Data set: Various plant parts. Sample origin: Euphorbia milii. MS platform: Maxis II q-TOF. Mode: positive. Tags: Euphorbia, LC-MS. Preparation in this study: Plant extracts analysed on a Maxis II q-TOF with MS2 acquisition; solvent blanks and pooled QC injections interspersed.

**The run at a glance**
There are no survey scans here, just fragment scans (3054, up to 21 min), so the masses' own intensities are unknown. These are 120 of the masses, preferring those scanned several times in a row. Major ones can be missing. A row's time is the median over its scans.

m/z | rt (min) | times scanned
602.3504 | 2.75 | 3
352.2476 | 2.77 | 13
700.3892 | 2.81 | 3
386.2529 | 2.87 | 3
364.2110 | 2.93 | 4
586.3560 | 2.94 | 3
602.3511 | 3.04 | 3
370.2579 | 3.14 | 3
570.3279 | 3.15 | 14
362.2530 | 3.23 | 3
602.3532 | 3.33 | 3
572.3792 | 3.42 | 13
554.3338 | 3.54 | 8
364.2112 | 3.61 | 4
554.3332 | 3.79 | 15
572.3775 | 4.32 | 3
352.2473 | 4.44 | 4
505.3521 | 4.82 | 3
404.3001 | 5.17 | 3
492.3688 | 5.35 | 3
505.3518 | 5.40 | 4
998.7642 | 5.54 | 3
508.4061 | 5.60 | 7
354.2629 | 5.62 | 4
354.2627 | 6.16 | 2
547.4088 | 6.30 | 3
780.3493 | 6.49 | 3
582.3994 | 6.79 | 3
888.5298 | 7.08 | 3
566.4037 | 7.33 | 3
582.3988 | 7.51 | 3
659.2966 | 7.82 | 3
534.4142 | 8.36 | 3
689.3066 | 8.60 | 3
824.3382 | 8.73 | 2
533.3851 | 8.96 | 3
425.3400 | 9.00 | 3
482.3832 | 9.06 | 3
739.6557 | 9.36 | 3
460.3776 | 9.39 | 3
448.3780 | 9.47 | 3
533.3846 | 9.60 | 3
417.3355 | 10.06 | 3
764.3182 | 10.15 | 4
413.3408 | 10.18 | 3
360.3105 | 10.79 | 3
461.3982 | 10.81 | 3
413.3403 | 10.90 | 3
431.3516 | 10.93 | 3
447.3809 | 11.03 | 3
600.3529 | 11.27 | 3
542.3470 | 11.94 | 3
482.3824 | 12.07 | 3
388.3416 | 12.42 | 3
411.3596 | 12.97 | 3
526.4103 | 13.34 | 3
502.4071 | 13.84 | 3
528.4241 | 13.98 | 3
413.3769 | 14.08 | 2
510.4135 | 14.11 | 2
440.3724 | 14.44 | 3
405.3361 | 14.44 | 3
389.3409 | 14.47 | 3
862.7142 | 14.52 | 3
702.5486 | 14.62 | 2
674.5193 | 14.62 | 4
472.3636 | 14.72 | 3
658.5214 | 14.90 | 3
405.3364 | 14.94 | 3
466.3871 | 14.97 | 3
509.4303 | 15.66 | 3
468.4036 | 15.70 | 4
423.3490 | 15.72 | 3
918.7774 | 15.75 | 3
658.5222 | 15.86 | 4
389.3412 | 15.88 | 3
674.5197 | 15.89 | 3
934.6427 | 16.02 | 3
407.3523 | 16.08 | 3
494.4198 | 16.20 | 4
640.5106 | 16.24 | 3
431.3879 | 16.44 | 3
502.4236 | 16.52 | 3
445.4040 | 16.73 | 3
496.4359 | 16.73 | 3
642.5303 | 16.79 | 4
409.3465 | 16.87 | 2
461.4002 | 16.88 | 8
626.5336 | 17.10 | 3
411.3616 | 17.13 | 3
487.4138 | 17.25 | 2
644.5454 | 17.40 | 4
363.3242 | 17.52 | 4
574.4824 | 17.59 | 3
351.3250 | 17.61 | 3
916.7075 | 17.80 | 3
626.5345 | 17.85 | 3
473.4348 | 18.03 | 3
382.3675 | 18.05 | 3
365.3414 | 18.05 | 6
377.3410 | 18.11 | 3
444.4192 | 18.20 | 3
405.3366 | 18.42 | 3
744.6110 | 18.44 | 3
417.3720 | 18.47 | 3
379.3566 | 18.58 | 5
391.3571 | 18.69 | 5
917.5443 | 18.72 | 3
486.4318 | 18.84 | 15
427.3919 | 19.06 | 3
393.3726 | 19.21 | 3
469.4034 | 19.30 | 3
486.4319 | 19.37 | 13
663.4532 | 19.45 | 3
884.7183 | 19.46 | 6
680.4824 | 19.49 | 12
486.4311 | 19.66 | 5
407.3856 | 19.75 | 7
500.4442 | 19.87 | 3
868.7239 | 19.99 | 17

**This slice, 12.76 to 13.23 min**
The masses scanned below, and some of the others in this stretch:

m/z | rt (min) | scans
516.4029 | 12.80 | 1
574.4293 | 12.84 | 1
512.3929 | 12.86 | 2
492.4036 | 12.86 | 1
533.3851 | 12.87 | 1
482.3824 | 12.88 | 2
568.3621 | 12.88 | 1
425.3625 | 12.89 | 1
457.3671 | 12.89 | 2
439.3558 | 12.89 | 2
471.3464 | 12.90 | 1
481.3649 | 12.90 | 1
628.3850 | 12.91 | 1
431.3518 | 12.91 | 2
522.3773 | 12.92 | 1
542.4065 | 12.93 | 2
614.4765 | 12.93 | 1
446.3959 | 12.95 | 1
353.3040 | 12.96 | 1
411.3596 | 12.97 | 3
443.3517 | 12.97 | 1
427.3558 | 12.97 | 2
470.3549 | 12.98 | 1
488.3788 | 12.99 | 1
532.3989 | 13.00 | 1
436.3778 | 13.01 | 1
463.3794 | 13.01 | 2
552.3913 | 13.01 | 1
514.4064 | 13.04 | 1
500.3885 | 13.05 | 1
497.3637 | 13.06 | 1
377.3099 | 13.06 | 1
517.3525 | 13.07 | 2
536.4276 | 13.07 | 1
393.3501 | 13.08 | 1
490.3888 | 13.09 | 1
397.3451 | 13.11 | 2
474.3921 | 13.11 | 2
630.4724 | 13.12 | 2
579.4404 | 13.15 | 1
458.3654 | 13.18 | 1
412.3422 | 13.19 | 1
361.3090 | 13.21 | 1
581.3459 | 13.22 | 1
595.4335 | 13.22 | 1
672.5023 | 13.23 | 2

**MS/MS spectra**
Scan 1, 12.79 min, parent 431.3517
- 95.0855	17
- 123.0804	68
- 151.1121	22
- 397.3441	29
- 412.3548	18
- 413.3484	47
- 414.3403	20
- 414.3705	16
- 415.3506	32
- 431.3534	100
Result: Best ion formula, uncertain: C28H47O3+.

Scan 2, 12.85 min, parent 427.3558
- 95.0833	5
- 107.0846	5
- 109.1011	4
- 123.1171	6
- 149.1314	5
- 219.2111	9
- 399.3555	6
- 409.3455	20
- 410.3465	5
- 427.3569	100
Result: Best ion formula, uncertain: C29H47O2+.
Structure candidates for C29H46O2 [M+H]+, most likely first: CC(C)=CCCC(C)C1CCC2C3=C(CCC21C)C1(C)CCC(O)C(C)(C=O)C1CC3 (0.09); CC1(C)CCC2(O)CCC3(C)C(=CCC4C5(C)CCC(=O)C(C)(C)C5CCC43C)C2C1 (0.07); other (0.84)
Peak formulas, by exact mass: m/z 107.0846 C8H11+; m/z 109.1011 C8H13+; m/z 123.1171 C9H15+; m/z 219.2111 C16H27+; m/z 409.3455 C29H45O+; m/z 427.3569 precursor

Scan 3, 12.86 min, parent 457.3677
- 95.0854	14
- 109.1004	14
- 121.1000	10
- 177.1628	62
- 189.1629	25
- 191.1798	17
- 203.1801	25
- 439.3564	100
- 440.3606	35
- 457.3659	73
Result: Level 3: related to the [M+H]+ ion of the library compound, C=C(C)C1CCC2(COC(C)=O)CCC3(C)C(CCC4C5(C)CCC(=O)C(C)(C)C5CCC43C)C12, with -C2H2 (-26.0157 Da). Likely C30H48O3, observed as [M+H]+. Treat the relationship as a lead only.
Peak formulas, by exact mass: m/z 95.0854 C7H11+; m/z 109.1004 C8H13+; m/z 177.1628 C13H21+; m/z 189.1629 C14H21+; m/z 191.1798 C14H23+; m/z 203.1801 C15H23+; m/z 439.3564 C30H47O2+; m/z 457.3659 precursor

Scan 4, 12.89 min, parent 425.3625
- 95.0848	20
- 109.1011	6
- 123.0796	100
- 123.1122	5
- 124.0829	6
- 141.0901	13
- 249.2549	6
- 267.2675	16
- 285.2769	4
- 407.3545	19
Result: C26H49O4+; most likely C26H48O4 as [M+H]+. No structure assigned.
Peak formulas, by exact mass: m/z 95.0848 C7H11+; m/z 109.1011 C8H13+; m/z 123.0796 C8H11O+; m/z 141.0901 C8H13O2+; m/z 249.2549 C18H33+; m/z 267.2675 C18H35O+; m/z 285.2769 C18H37O2+; m/z 407.3545 C26H47O3+

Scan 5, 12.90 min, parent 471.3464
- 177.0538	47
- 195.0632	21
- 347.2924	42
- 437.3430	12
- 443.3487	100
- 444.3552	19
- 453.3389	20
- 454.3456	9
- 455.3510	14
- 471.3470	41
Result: Best ion formula, uncertain: C30H47O4+.
Peak formulas, by exact mass: m/z 177.0538 C10H9O3+; m/z 195.0632 C10H11O4+; m/z 347.2924 C23H39O2+; m/z 443.3487 C29H47O3+; m/z 453.3389 C30H45O3+; m/z 471.3470 precursor

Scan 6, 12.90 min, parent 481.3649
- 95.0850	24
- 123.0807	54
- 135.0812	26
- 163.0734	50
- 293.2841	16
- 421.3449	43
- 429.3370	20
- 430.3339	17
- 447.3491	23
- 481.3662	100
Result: Mass differences fit C2H4O2 to 421.3449. Formula: undetermined. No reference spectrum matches.

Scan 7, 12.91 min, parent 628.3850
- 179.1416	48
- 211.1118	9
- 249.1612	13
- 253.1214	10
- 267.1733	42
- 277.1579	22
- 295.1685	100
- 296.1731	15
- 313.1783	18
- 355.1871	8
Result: Best ion formula, uncertain: C36H54NO8+.
Peak formulas, by exact mass: m/z 179.1416 C12H19O+; m/z 211.1118 C15H15O+; m/z 249.1612 C19H21+; m/z 253.1214 C17H17O2+; m/z 267.1733 C19H23O+; m/z 277.1579 C20H21O+; m/z 295.1685 C20H23O2+; m/z 313.1783 C20H25O3+; m/z 355.1871 C22H27O4+

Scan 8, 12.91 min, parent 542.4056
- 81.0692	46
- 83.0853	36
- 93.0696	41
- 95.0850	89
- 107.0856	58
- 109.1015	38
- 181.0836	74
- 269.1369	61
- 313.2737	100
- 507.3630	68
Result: Tentative formulas, best first: C30H56NO7+ 0.59. Assuming C30H56NO7+: peaks explained: 507.3630 C30H51O6+, 313.2737 C19H37O3+, 269.1369 C14H21O5+, 181.0836 C10H13O3+, 109.1015 C8H13+, 107.0856 C8H11+, 95.0850 C7H11+, 93.0696 C7H9+, 83.0853 C6H11+, 81.0692 C6H9+. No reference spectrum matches.

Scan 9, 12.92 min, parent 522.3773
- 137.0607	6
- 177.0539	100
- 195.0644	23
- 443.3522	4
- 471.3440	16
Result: Best ion formula, uncertain: C30H52NO6+.
Peak formulas, by exact mass: m/z 137.0607 C8H9O2+; m/z 177.0539 C10H9O3+; m/z 195.0644 C10H11O4+; m/z 443.3522 C29H47O3+

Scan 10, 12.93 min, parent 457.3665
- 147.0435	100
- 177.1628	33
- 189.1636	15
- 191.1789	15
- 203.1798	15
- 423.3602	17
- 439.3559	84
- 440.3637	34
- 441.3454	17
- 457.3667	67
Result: C30H49O3+; most likely C30H48O3 as [M+H]+. No structure assigned.
Peak formulas, by exact mass: m/z 147.0435 C9H7O2+; m/z 177.1628 C13H21+; m/z 189.1636 C14H21+; m/z 191.1789 C14H23+; m/z 203.1798 C15H23+; m/z 439.3559 C30H47O2+; m/z 457.3667 precursor

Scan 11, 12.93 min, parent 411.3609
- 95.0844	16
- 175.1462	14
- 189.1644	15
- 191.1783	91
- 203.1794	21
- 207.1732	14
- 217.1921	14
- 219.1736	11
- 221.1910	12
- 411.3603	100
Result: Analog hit: Oleanolic acid | CC1(C)CCC2(C(=O)O)CCC3(C)C(=CCC4C5(C)CCC(O)C(C)(C)C5CCC43C)C2C1 | [M+H-H2O]+ | delta -27.9949 | -CO. That gives C29H47O+. The scaffold is a hypothesis.
Peak formulas, by exact mass: m/z 95.0844 C7H11+; m/z 175.1462 C13H19+; m/z 189.1644 C14H21+; m/z 191.1783 C14H23+; m/z 203.1794 C15H23+; m/z 207.1732 C14H23O+; m/z 217.1921 C16H25+; m/z 219.1736 C15H23O+; m/z 221.1910 C15H25O+; m/z 411.3603 precursor

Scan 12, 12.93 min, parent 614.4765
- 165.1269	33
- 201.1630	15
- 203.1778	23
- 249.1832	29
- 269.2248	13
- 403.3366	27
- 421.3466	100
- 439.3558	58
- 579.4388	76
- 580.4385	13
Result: Best ion formula, uncertain: C38H64NO5+.
Peak formulas, by exact mass: m/z 165.1269 C11H17O+; m/z 201.1630 C15H21+; m/z 203.1778 C15H23+; m/z 249.1832 C16H25O2+; m/z 269.2248 C20H29+; m/z 403.3366 C23H47O5+; m/z 421.3466 C30H45O+; m/z 439.3558 C30H47O2+; m/z 579.4388 C38H59O4+; m/z 580.4385 C37H58NO4+

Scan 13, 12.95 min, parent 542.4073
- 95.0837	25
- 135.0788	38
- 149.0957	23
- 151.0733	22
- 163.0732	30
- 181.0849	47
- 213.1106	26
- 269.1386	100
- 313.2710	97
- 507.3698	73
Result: Mass differences fit H2O + NH3 to 507.3698. Formula: undetermined. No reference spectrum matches.

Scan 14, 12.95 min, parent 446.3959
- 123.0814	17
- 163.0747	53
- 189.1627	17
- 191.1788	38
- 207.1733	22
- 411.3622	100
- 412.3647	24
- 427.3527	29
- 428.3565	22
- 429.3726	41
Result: C29H52NO2+; most likely C29H48O2 as [M+NH4]+. No structure assigned.
Peak formulas, by exact mass: m/z 123.0814 C8H11O+; m/z 163.0747 C10H11O2+; m/z 189.1627 C14H21+; m/z 191.1788 C14H23+; m/z 207.1733 C14H23O+; m/z 411.3622 C29H47O+; m/z 429.3726 C29H49O2+

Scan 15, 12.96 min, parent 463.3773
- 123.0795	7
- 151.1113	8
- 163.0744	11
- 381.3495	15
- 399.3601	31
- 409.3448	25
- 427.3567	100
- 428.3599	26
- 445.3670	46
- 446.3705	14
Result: Ion formula C29H51O4+; adduct and structure open.
Peak formulas, by exact mass: m/z 123.0795 C8H11O+; m/z 151.1113 C10H15O+; m/z 163.0744 C10H11O2+; m/z 381.3495 C28H45+; m/z 399.3601 C28H47O+; m/z 409.3448 C29H45O+; m/z 427.3567 C29H47O2+; m/z 445.3670 C29H49O3+

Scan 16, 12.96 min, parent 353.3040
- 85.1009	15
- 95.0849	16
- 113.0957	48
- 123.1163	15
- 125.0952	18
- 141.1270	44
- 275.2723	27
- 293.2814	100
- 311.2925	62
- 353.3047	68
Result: Best ion formula, uncertain: C22H41O3+.
Peak formulas, by exact mass: m/z 85.1009 C6H13+; m/z 95.0849 C7H11+; m/z 113.0957 C7H13O+; m/z 123.1163 C9H15+; m/z 125.0952 C8H13O+; m/z 141.1270 C9H17O+; m/z 275.2723 C20H35+; m/z 293.2814 C20H37O+; m/z 311.2925 C20H39O2+; m/z 353.3047 precursor

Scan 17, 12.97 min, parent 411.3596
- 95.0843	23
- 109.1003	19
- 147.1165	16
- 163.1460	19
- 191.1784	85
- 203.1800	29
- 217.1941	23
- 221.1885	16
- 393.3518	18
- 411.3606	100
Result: Appears at about the same time as scan 14, and the two masses fit one molecule, C29H48O2, as [M+NH4]+ there and [M+H-H2O]+ here. So this ion is probably C29H47O+.
Peak formulas, by exact mass: m/z 95.0843 C7H11+; m/z 109.1003 C8H13+; m/z 147.1165 C11H15+; m/z 163.1460 C12H19+; m/z 191.1784 C14H23+; m/z 203.1800 C15H23+; m/z 217.1941 C16H25+; m/z 221.1885 C15H25O+; m/z 393.3518 C29H45+; m/z 411.3606 precursor

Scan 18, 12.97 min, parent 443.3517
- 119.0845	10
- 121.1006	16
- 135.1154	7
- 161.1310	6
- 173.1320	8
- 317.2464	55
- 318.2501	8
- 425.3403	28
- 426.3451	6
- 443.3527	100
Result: Ion formula C29H47O3+; adduct and structure open.
Peak formulas, by exact mass: m/z 119.0845 C9H11+; m/z 135.1154 C10H15+; m/z 173.1320 C13H17+; m/z 317.2464 C21H33O2+; m/z 425.3403 C29H45O2+; m/z 443.3527 precursor

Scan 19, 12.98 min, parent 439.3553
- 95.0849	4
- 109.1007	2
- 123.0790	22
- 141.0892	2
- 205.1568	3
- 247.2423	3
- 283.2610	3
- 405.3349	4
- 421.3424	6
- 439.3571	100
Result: Best ion formula, uncertain: C30H47O2+.
Peak formulas, by exact mass: m/z 95.0849 C7H11+; m/z 109.1007 C8H13+; m/z 123.0790 C8H11O+; m/z 141.0892 C8H13O2+; m/z 205.1568 C14H21O+; m/z 247.2423 C18H31+; m/z 283.2610 C18H35O2+; m/z 421.3424 C30H45O+; m/z 439.3571 precursor

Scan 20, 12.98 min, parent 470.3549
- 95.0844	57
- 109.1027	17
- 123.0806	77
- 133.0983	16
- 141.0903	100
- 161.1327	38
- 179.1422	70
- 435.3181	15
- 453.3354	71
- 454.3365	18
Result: Mass differences fit H2O + NH3 to 435.3181. By mass alone: 109.1027 C8H13+. Formula: undetermined. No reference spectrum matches.

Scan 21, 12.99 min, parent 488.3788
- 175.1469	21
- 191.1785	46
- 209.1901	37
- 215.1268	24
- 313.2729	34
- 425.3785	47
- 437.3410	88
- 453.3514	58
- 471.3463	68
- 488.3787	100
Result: Best ion formula, uncertain: C30H50NO4+. A better scan would help confirm this.
Peak formulas, by exact mass: m/z 175.1469 C13H19+; m/z 191.1785 C14H23+; m/z 209.1901 C14H25O+; m/z 215.1268 C11H19O4+; m/z 313.2729 C19H37O3+; m/z 471.3463 C30H47O4+

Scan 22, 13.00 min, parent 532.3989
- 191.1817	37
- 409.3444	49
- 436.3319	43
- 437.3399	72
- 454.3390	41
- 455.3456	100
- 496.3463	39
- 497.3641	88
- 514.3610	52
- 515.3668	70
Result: Best ion formula, uncertain: C32H54NO5+.
Peak formulas, by exact mass: m/z 409.3444 C29H45O+; m/z 437.3399 C30H45O2+; m/z 497.3641 C32H49O4+; m/z 515.3668 C32H51O5+

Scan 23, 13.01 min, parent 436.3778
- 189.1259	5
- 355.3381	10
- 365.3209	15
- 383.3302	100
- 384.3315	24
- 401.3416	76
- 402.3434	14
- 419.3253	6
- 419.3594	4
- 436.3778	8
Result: C27H50NO3+; most likely C27H46O3 as [M+NH4]+. No structure assigned.
Peak formulas, by exact mass: m/z 189.1259 C13H17O+; m/z 355.3381 C26H43+; m/z 365.3209 C27H41+; m/z 383.3302 C27H43O+; m/z 401.3416 C27H45O2+; m/z 436.3778 precursor

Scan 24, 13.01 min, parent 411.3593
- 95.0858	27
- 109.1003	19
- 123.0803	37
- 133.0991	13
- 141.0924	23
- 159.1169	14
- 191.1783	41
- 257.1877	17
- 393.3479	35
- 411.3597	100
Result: Appears at about the same time as scan 14, and the two masses fit one molecule, C29H48O2, as [M+NH4]+ there and [M+H-H2O]+ here. The ion is then C29H47O+.
Peak formulas, by exact mass: m/z 95.0858 C7H11+; m/z 109.1003 C8H13+; m/z 123.0803 C8H11O+; m/z 159.1169 C12H15+; m/z 191.1783 C14H23+; m/z 257.1877 C18H25O+; m/z 393.3479 C29H45+; m/z 411.3597 precursor

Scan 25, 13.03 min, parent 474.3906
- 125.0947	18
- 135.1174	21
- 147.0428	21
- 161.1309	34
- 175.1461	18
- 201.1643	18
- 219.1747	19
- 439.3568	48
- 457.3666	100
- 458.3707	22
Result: C30H52NO3+; most likely C30H48O3 as [M+NH4]+. No structure assigned.
Peak formulas, by exact mass: m/z 125.0947 C8H13O+; m/z 135.1174 C10H15+; m/z 147.0428 C9H7O2+; m/z 175.1461 C13H19+; m/z 201.1643 C15H21+; m/z 219.1747 C15H23O+; m/z 439.3568 C30H47O2+; m/z 457.3666 C30H49O3+

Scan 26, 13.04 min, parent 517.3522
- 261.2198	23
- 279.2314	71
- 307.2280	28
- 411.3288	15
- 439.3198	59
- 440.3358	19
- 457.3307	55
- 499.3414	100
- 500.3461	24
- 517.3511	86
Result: C31H49O6+; most likely C31H48O6 as [M+H]+. No structure assigned.
Structure candidates for C31H48O6 [M+H]+, most likely first: CC(=O)OC1CCC2(C)C(=O)C(C3CCC(C(C)CCCC(C)C)C3(C)CC=O)=CC(OC(C)=O)C2C1 (0.26); other (0.74)
Peak formulas, by exact mass: m/z 261.2198 C18H29O+; m/z 279.2314 C18H31O2+; m/z 307.2280 C19H31O3+; m/z 411.3288 C28H43O2+; m/z 439.3198 C29H43O3+; m/z 457.3307 C29H45O4+; m/z 499.3414 C31H47O5+; m/z 517.3511 precursor

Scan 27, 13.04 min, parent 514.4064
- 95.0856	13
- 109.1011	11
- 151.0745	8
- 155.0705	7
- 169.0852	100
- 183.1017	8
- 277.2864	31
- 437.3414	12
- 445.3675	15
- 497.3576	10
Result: Formula: undetermined. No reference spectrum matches.

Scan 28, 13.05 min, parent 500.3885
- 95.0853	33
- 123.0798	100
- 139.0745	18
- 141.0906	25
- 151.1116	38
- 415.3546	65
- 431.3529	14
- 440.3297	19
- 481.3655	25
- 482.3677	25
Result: Formula: undetermined. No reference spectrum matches.

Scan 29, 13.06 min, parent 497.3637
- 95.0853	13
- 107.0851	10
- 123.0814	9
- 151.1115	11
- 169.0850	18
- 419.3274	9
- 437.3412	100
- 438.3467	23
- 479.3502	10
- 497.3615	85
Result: Best ion formula, uncertain: C32H49O4+.
Peak formulas, by exact mass: m/z 95.0853 C7H11+; m/z 107.0851 C8H11+; m/z 123.0814 C8H11O+; m/z 151.1115 C10H15O+; m/z 169.0850 C9H13O3+; m/z 419.3274 C30H43O+; m/z 437.3412 C30H45O2+; m/z 479.3502 C32H47O3+; m/z 497.3615 precursor

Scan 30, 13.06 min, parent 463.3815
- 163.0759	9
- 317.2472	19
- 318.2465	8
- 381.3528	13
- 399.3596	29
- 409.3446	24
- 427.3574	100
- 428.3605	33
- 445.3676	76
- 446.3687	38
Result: C29H51O4+; most likely C29H50O4 as [M+H]+. No structure assigned.
Peak formulas, by exact mass: m/z 163.0759 C10H11O2+; m/z 317.2472 C21H33O2+; m/z 381.3528 C28H45+; m/z 399.3596 C28H47O+; m/z 409.3446 C29H45O+; m/z 427.3574 C29H47O2+; m/z 445.3676 C29H49O3+

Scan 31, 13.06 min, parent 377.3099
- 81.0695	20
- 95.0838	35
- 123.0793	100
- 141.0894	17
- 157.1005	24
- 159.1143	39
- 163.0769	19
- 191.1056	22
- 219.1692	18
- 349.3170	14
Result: Mass differences fit CO to 349.3170. Formula: undetermined. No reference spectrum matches.

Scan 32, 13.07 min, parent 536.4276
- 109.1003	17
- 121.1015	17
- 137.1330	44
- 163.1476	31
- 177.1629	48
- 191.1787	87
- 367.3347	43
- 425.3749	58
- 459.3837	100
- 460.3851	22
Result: By mass alone: 137.1330 C10H17+. Formula: undetermined. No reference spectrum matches.

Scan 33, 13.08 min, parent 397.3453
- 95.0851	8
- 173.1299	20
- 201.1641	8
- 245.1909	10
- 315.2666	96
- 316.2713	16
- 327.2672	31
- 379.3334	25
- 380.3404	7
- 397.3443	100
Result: Ion formula C28H45O+; adduct and structure open.
Structure candidates for C28H44O [M+H]+, most likely first: Vitamin D2, C=C1CCC(O)CC1=CC=C1CCCC2(C)C1CCC2C(C)C=CC(C)C(C)C (0.07); 3-dehydro-4-methylzymosterol, CC(C)=CCCC(C)C1CCC2C3=C(CCC21C)C1(C)CCC(=O)C(C)C1CC3 (0.06); C=C1CC2(CCC3(CCCC3)C2)C2OC2(C)CCC2C1CC2(C)C1CCCCC1 (0.05); C=CCCC(C)C1CCC2(C)C3=C(CCC12C)C1(C)CCC(=O)C(C)(C)C1CC3 (0.04); C=C(C)C(C)CCC(C)C1CCC2C3=CC=C4CC(O)CCC4(C)C3CCC21C (0.03); other (0.75)
Peak formulas, by exact mass: m/z 95.0851 C7H11+; m/z 201.1641 C15H21+; m/z 245.1909 C17H25O+; m/z 315.2666 C22H35O+; m/z 327.2672 C23H35O+; m/z 379.3334 C28H43+; m/z 397.3443 precursor

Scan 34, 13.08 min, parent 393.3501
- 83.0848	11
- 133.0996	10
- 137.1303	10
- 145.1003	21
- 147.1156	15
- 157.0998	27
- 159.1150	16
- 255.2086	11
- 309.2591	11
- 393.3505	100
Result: Best ion formula, uncertain: C29H45+.
Peak formulas, by exact mass: m/z 83.0848 C6H11+; m/z 137.1303 C10H17+; m/z 145.1003 C11H13+; m/z 147.1156 C11H15+; m/z 157.0998 C12H13+; m/z 159.1150 C12H15+; m/z 255.2086 C19H27+; m/z 309.2591 C23H33+; m/z 393.3505 precursor

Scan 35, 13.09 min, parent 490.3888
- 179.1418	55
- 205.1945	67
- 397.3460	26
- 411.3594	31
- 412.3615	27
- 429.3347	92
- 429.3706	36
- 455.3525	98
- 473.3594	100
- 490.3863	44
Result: C30H52NO4+; most likely C30H48O4 as [M+NH4]+. No structure assigned.
Peak formulas, by exact mass: m/z 179.1418 C12H19O+; m/z 205.1945 C15H25+; m/z 397.3460 C28H45O+; m/z 411.3594 C29H47O+; m/z 429.3347 C28H45O3+; m/z 429.3706 C29H49O2+; m/z 455.3525 C30H47O3+; m/z 473.3594 C30H49O4+; m/z 490.3863 precursor

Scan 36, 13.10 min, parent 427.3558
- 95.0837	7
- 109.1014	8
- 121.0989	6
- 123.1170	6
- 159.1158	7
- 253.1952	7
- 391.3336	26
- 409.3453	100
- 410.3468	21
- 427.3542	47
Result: Ion formula C29H47O2+; adduct and structure open. Class: Steroids and steroid derivatives.
Peak formulas, by exact mass: m/z 95.0837 C7H11+; m/z 109.1014 C8H13+; m/z 123.1170 C9H15+; m/z 159.1158 C12H15+; m/z 253.1952 C19H25+; m/z 391.3336 C29H43+; m/z 409.3453 C29H45O+; m/z 427.3542 precursor

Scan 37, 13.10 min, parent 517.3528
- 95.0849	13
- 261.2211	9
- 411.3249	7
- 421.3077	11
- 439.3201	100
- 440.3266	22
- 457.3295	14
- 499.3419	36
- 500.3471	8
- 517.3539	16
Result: C31H49O6+; most likely C31H48O6 as [M+H]+. No structure assigned.
Structure candidates for C31H48O6 [M+H]+, most likely first: CC=C(CCC(C)C1CCC(C2=CC(O)C3CC(OC(C)=O)CCC3(C)C2=O)C1(C)CC(=O)O)C(C)C (in silico) (0.12); other (0.88)
Peak formulas, by exact mass: m/z 95.0849 C7H11+; m/z 261.2211 C18H29O+; m/z 411.3249 C28H43O2+; m/z 421.3077 C29H41O2+; m/z 439.3201 C29H43O3+; m/z 457.3295 C29H45O4+; m/z 499.3419 C31H47O5+; m/z 517.3539 precursor

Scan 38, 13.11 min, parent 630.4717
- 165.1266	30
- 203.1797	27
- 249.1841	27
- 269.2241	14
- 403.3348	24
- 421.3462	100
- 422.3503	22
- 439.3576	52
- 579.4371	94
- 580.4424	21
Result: C38H64NO6+; most likely C38H60O6 as [M+NH4]+. No structure assigned.
Peak formulas, by exact mass: m/z 165.1266 C11H17O+; m/z 203.1797 C15H23+; m/z 249.1841 C16H25O2+; m/z 269.2241 C20H29+; m/z 421.3462 C30H45O+; m/z 439.3576 C30H47O2+

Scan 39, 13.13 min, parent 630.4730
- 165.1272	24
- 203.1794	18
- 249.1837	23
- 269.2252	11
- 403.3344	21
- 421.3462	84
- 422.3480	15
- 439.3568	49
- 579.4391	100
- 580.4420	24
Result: C38H64NO6+; most likely C38H60O6 as [M+NH4]+. No structure assigned.
Peak formulas, by exact mass: m/z 165.1272 C11H17O+; m/z 203.1794 C15H23+; m/z 249.1837 C16H25O2+; m/z 269.2252 C20H29+; m/z 421.3462 C30H45O+; m/z 439.3568 C30H47O2+

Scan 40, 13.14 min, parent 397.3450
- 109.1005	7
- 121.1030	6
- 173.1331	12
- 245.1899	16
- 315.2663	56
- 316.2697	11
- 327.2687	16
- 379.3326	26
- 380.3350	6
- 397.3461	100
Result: Ion formula C28H45O+; adduct and structure open.
Structure candidates for C28H44O [M+H]+, most likely first: Vitamin D2, C=C1CCC(O)CC1=CC=C1CCCC2(C)C1CCC2C(C)C=CC(C)C(C)C (0.07); 3-dehydro-4-methylzymosterol, CC(C)=CCCC(C)C1CCC2C3=C(CCC21C)C1(C)CCC(=O)C(C)C1CC3 (0.06); C=C1CC2(CCC3(CCCC3)C2)C2OC2(C)CCC2C1CC2(C)C1CCCCC1 (0.05); C=CCCC(C)C1CCC2(C)C3=C(CCC12C)C1(C)CCC(=O)C(C)(C)C1CC3 (0.04); C=C(C)C(C)CCC(C)C1CCC2C3=CC=C4CC(O)CCC4(C)C3CCC21C (0.03); other (0.75)
Peak formulas, by exact mass: m/z 109.1005 C8H13+; m/z 173.1331 C13H17+; m/z 245.1899 C17H25O+; m/z 315.2663 C22H35O+; m/z 327.2687 C23H35O+; m/z 379.3326 C28H43+; m/z 397.3461 precursor

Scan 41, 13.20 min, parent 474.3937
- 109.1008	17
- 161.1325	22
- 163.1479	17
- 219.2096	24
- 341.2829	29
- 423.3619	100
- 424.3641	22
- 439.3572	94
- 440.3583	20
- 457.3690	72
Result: C30H52NO3+; most likely C30H48O3 as [M+NH4]+. No structure assigned.
Peak formulas, by exact mass: m/z 109.1008 C8H13+; m/z 163.1479 C12H19+; m/z 219.2096 C16H27+; m/z 341.2829 C24H37O+; m/z 439.3572 C30H47O2+; m/z 457.3690 C30H49O3+

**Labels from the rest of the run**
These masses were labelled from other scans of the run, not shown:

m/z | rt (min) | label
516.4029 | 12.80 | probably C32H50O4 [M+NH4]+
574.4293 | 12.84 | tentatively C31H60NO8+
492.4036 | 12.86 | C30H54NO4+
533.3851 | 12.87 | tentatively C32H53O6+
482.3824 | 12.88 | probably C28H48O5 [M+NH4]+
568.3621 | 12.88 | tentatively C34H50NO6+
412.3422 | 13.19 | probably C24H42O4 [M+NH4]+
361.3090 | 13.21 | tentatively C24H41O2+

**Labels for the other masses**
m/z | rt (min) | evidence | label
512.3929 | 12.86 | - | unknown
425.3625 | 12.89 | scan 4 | probably C26H48O4 [M+H]+
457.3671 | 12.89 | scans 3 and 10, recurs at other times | probably C30H48O3 [M+H]+ (perhaps background, or a peak's tail)
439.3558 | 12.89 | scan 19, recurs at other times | tentatively C30H47O2+ (perhaps background, or a peak's tail)
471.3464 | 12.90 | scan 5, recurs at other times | tentatively C30H47O4+ (perhaps background, or a peak's tail)
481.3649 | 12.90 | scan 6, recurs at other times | unknown (perhaps background, or a peak's tail)
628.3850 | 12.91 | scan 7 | tentatively C36H54NO8+
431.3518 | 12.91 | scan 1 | tentatively C28H47O3+
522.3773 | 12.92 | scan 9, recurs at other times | tentatively C30H52NO6+ (perhaps background, or a peak's tail)
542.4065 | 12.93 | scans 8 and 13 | unknown
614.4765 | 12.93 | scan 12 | tentatively C38H64NO5+
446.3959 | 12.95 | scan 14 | probably C29H48O2 [M+NH4]+
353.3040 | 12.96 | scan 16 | tentatively C22H41O3+
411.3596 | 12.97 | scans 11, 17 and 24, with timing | probably [M+H-H2O]+ of the molecule that gives 446.3959 (C29H48O2)
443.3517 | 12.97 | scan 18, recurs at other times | C29H47O3+ (perhaps background, or a peak's tail)
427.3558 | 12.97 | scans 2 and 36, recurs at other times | tentatively C29H47O2+ (perhaps background, or a peak's tail)
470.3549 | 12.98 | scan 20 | unknown
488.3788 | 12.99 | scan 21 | tentatively C30H50NO4+
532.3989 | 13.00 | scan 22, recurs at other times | tentatively C32H54NO5+ (perhaps background, or a peak's tail)
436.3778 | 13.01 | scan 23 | probably C27H46O3 [M+NH4]+
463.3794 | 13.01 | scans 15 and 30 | probably C29H50O4 [M+H]+
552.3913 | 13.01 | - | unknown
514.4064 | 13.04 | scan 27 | unknown
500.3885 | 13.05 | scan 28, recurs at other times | unknown (perhaps background, or a peak's tail)
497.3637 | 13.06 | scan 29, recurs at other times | tentatively C32H49O4+ (perhaps background, or a peak's tail)
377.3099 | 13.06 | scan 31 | unknown
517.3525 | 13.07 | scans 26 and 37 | probably C31H48O6 [M+H]+
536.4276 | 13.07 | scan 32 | unknown
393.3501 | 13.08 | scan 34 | tentatively C29H45+
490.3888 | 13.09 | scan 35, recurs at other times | probably C30H48O4 [M+NH4]+ (perhaps background, or a peak's tail)
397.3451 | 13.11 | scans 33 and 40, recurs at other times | C28H45O+ (perhaps background, or a peak's tail)
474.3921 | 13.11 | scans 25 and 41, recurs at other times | probably C30H48O3 [M+NH4]+ (perhaps background, or a peak's tail)
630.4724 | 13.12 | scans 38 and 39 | probably C38H60O6 [M+NH4]+
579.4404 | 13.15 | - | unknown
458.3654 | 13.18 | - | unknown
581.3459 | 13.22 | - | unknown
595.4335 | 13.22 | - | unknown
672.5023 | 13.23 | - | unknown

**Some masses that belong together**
- At 12.95 min, 2 masses probably come from one molecule, C29H48O2: 446.3959 [M+NH4]+ and 411.3596 [M+H-H2O]+.